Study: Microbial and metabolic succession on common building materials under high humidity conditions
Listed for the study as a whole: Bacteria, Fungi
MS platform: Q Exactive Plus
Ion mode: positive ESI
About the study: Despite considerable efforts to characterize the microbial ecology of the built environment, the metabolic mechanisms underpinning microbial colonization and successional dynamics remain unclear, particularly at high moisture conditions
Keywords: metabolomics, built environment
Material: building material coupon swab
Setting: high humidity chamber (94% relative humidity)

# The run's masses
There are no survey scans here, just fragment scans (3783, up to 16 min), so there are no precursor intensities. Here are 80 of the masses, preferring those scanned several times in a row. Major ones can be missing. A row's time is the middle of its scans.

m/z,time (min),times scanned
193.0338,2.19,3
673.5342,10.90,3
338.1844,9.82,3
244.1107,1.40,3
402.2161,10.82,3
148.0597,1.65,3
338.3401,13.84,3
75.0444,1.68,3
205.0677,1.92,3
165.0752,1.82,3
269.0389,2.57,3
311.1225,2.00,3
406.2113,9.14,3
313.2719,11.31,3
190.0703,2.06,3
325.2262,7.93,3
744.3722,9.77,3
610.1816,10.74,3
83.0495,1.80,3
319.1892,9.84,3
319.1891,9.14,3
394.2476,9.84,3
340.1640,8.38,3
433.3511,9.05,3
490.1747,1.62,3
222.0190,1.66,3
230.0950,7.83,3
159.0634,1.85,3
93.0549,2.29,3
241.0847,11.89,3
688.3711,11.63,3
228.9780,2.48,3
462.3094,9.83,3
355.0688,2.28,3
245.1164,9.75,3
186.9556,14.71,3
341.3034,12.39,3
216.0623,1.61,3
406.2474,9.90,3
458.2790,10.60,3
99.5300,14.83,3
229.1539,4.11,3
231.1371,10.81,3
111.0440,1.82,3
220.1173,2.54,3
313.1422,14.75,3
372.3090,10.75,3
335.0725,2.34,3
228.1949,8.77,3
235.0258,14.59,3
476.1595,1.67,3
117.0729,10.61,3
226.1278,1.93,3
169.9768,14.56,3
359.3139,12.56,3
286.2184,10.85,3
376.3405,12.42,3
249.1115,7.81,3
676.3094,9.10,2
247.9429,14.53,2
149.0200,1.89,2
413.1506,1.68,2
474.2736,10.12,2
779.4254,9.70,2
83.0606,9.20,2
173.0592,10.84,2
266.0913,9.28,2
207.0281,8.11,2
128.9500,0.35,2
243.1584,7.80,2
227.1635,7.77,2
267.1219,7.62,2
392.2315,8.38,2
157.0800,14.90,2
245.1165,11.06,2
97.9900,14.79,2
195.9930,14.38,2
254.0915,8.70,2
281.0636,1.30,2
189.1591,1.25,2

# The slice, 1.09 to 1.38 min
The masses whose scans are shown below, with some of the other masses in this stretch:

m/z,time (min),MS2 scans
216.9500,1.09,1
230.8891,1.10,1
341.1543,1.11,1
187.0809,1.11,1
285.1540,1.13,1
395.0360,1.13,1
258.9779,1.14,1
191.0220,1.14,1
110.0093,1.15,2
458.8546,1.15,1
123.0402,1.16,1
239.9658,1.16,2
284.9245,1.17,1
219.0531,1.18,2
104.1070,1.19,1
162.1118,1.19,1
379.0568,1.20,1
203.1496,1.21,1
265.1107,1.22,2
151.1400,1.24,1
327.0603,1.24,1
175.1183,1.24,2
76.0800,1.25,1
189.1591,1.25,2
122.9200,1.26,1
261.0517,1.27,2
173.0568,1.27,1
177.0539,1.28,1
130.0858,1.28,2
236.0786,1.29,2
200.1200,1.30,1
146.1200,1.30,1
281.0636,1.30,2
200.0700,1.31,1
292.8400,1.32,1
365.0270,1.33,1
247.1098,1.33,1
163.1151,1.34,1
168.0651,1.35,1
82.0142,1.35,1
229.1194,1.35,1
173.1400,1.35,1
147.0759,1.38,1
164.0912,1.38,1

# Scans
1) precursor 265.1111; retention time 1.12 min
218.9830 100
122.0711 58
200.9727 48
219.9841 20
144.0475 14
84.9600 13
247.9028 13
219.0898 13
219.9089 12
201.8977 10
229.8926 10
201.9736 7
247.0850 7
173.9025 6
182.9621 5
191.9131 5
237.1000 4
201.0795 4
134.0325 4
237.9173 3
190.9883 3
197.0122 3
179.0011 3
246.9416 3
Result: Ion formula C12H17N4OS+; adduct and structure open. Some main peaks are unassigned, so the spectrum may be mixed.

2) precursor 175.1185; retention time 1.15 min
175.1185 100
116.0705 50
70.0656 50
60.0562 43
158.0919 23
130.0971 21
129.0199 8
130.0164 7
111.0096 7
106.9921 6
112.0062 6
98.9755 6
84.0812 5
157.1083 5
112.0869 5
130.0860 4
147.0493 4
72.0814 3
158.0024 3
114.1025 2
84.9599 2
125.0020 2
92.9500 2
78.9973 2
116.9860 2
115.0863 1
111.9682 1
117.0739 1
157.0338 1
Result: Arginine, C6H14N4O2, [M+H]+, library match (level 2). SMILES OC(=O)C(N)CCCNC(=N)N. (Organic acids and derivatives > Carboxylic acids and derivatives).
Annotated peaks:
- m/z 70.0656 C4H8N+
- m/z 72.0814 C4H10N+
- m/z 112.0869 C5H10N3+
- m/z 114.1025 C5H12N3+
- m/z 115.0863 C5H11N2O+
- m/z 116.0705 C5H10NO2+ (piece *CCCC(N)C(=O)O)
- m/z 130.0971 C5H12N3O+
- m/z 157.1083 C6H13N4O+
- m/z 158.0919 C6H12N3O2+
- m/z 175.1185 C6H15N4O2+ (precursor)

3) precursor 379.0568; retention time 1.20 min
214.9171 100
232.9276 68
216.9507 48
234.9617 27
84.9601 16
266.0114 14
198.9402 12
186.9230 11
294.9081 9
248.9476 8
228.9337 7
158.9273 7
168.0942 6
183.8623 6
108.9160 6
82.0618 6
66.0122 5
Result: Likely inorganic or metal-containing ion.

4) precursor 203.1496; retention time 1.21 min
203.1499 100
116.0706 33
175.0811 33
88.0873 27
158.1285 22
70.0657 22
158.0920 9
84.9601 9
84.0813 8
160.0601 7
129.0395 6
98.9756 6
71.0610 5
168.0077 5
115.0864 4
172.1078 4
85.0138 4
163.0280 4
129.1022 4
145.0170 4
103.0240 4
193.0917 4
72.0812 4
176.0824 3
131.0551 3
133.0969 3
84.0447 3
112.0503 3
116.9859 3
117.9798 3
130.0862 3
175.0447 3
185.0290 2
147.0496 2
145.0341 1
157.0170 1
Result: C8H19N4O2+; most likely C8H18N4O2 as [M+H]+. No structure assigned. Likely class: Carboxylic acids and derivatives.
Annotated peaks:
- m/z 70.0657 C4H8N+
- m/z 71.0610 C3H7N2+
- m/z 72.0812 C4H10N+
- m/z 84.0447 C4H6NO+
- m/z 84.0813 C5H10N+
- m/z 88.0873 C3H10N3+
- m/z 115.0864 C5H11N2O+
- m/z 116.0706 C5H10NO2+
- m/z 129.1022 C6H13N2O+
- m/z 130.0862 C6H12NO2+
- m/z 133.0969 C5H13N2O2+
- m/z 158.0920 C6H12N3O2+
- m/z 158.1285 C7H16N3O+
- m/z 172.1078 C7H14N3O2+
- m/z 203.1499 C8H19N4O2+ (precursor)
Candidates for C8H18N4O2 [M+H]+, with the chance of each:
- Symmetric dimethylarginine, CN=C(NC)NCCCC(N)C(=O)O: 15%
- other: 85%

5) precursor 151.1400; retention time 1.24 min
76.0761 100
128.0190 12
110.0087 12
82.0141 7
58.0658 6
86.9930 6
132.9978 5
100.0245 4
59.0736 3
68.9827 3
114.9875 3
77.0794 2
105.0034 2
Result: The ion at 76.0761 would be the monomer if this is a proton-bound dimer. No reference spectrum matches. Formula: undetermined.

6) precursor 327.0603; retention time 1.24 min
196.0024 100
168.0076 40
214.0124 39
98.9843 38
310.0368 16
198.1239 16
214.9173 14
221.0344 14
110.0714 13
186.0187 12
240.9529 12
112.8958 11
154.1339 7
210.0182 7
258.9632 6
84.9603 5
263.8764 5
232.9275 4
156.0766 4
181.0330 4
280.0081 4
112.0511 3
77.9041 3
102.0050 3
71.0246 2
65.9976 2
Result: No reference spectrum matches. Ranked ion formulas (unconfirmed): C14H13ClN4NaO2+, score 0.13.

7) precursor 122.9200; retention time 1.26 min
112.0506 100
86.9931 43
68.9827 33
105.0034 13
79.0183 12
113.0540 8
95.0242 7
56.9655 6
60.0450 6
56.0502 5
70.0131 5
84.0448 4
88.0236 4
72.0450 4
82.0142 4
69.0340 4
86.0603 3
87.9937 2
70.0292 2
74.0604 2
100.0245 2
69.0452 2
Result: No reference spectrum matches. Formula: undetermined.

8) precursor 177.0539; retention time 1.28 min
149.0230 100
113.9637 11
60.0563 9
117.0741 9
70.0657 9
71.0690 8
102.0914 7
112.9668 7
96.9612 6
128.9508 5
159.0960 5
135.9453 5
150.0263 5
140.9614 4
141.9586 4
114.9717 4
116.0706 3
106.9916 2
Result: [M+H-H2O]+ of C10H10O4, probably Monoethyl phthalate, CCOC(=O)c1ccccc1C(=O)O.
Annotated peaks:
- m/z 149.0230 C8H5O3+
Candidates for C10H10O4 [M+H-H2O]+, with the chance of each:
- Monoethyl phthalate, CCOC(=O)c1ccccc1C(=O)O: 72%
- other: 28%

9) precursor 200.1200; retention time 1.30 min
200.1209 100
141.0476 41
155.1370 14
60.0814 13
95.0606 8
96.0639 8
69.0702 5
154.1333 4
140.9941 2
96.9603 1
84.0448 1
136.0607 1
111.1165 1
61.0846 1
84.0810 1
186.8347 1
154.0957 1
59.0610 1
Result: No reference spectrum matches. Formula: undetermined. Precursor loses C3H9N to 141.0476. Small ions: 154.1333 C8H16N3+, 95.0606 C5H7N2+, 69.0702 C5H9+, 60.0814 C3H10N+.

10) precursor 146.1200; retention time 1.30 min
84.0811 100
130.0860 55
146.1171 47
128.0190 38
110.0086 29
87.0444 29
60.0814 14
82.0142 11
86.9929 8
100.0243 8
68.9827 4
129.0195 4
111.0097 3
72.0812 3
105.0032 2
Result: Ion formula C7H16NO2+; adduct and structure open.
Annotated peaks:
- m/z 60.0814 C3H10N+
- m/z 84.0811 C5H10N+
- m/z 87.0444 C4H7O2+
- m/z 130.0860 C6H12NO2+
- m/z 146.1171 C7H16NO2+ (precursor)

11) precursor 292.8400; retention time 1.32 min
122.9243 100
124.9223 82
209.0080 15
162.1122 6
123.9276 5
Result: Likely inorganic or metal-containing ion.

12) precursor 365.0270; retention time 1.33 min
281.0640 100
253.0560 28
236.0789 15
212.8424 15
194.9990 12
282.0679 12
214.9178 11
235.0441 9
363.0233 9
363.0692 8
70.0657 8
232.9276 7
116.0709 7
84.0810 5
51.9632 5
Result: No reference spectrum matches. Formula: undetermined. Small ions: 116.0709 C5H10NO2+, 84.0810 C5H10N+, 70.0657 C4H8N+.

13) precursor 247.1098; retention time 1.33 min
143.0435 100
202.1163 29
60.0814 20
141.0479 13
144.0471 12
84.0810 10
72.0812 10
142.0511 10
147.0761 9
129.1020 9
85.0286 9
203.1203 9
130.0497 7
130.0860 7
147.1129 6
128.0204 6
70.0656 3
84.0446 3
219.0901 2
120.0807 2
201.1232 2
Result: Tentative composition C10H19N2O3S+. This spectrum alone may not be enough to confirm it. Some main peaks are unassigned, so the spectrum may be mixed.

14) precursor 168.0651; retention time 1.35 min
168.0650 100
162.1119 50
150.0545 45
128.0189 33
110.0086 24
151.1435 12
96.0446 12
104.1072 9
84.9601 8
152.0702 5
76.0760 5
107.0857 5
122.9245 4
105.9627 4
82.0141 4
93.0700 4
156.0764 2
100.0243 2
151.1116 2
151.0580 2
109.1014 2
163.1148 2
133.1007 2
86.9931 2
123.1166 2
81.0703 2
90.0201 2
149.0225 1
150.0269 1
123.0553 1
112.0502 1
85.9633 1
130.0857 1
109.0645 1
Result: Tentative composition C8H10NO3+.

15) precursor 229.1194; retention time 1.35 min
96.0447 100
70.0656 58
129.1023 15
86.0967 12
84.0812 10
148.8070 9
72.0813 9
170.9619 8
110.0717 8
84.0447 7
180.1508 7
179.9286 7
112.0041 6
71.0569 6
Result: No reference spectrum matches. Formula: undetermined. Small ions: 129.1023 C6H13N2O+, 96.0447 C5H6NO+, 86.0967 C5H12N+, 84.0812 C5H10N+, 84.0447 C4H6NO+, 72.0813 C4H10N+, 70.0656 C4H8N+. Often a marker: 70.0656 (proline immonium); isomers are possible.

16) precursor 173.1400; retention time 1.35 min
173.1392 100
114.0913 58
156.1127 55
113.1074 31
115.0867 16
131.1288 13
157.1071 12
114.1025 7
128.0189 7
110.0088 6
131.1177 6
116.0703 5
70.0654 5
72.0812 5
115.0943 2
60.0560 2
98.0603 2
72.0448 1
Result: Ion formula C7H17N4O+; adduct and structure open. Likely class: Carboxylic acids and derivatives.
Annotated peaks:
- m/z 70.0654 C4H8N+
- m/z 72.0812 C4H10N+
- m/z 113.1074 C6H13N2+
- m/z 114.0913 C6H12NO+
- m/z 114.1025 C5H12N3+
- m/z 115.0867 C5H11N2O+
- m/z 131.1177 C6H15N2O+
- m/z 131.1288 C5H15N4+
- m/z 156.1127 C7H14N3O+
- m/z 173.1392 C7H17N4O+ (precursor)

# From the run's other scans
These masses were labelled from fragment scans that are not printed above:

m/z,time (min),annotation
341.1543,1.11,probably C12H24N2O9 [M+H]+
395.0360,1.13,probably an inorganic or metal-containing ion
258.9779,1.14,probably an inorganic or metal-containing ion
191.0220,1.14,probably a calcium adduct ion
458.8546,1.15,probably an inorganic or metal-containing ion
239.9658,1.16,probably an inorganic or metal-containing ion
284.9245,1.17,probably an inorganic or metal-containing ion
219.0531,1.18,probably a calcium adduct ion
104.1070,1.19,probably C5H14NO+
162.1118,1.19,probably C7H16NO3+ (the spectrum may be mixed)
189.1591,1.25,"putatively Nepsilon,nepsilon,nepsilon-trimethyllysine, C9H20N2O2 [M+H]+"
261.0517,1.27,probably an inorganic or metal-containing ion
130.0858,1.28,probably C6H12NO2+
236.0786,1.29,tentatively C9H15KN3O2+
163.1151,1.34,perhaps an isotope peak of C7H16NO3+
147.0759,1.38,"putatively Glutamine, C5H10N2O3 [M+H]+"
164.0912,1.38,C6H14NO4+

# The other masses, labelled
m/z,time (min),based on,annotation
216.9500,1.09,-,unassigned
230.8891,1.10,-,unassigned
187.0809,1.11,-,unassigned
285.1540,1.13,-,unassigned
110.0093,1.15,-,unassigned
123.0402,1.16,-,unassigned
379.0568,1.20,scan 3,probably an inorganic or metal-containing ion
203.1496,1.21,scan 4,probably C8H18N4O2 [M+H]+
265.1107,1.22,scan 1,probably C12H17N4OS+ (the spectrum may be mixed)
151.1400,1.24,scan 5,unassigned
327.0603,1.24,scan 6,unassigned
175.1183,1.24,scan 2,"putatively Arginine, C6H14N4O2 [M+H]+"
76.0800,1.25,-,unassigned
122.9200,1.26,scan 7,unassigned
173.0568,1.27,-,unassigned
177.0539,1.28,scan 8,"likely Monoethyl phthalate, C10H10O4 [M+H-H2O]+, usually a lab contaminant"
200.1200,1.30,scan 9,unassigned
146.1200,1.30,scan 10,C7H16NO2+
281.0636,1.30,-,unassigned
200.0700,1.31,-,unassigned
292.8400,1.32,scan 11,probably an inorganic or metal-containing ion
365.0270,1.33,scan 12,unassigned
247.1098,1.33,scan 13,tentatively C10H19N2O3S+ (the spectrum may be mixed)
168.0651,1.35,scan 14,tentatively C8H10NO3+
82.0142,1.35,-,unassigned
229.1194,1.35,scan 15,unassigned
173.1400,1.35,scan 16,C7H17N4O+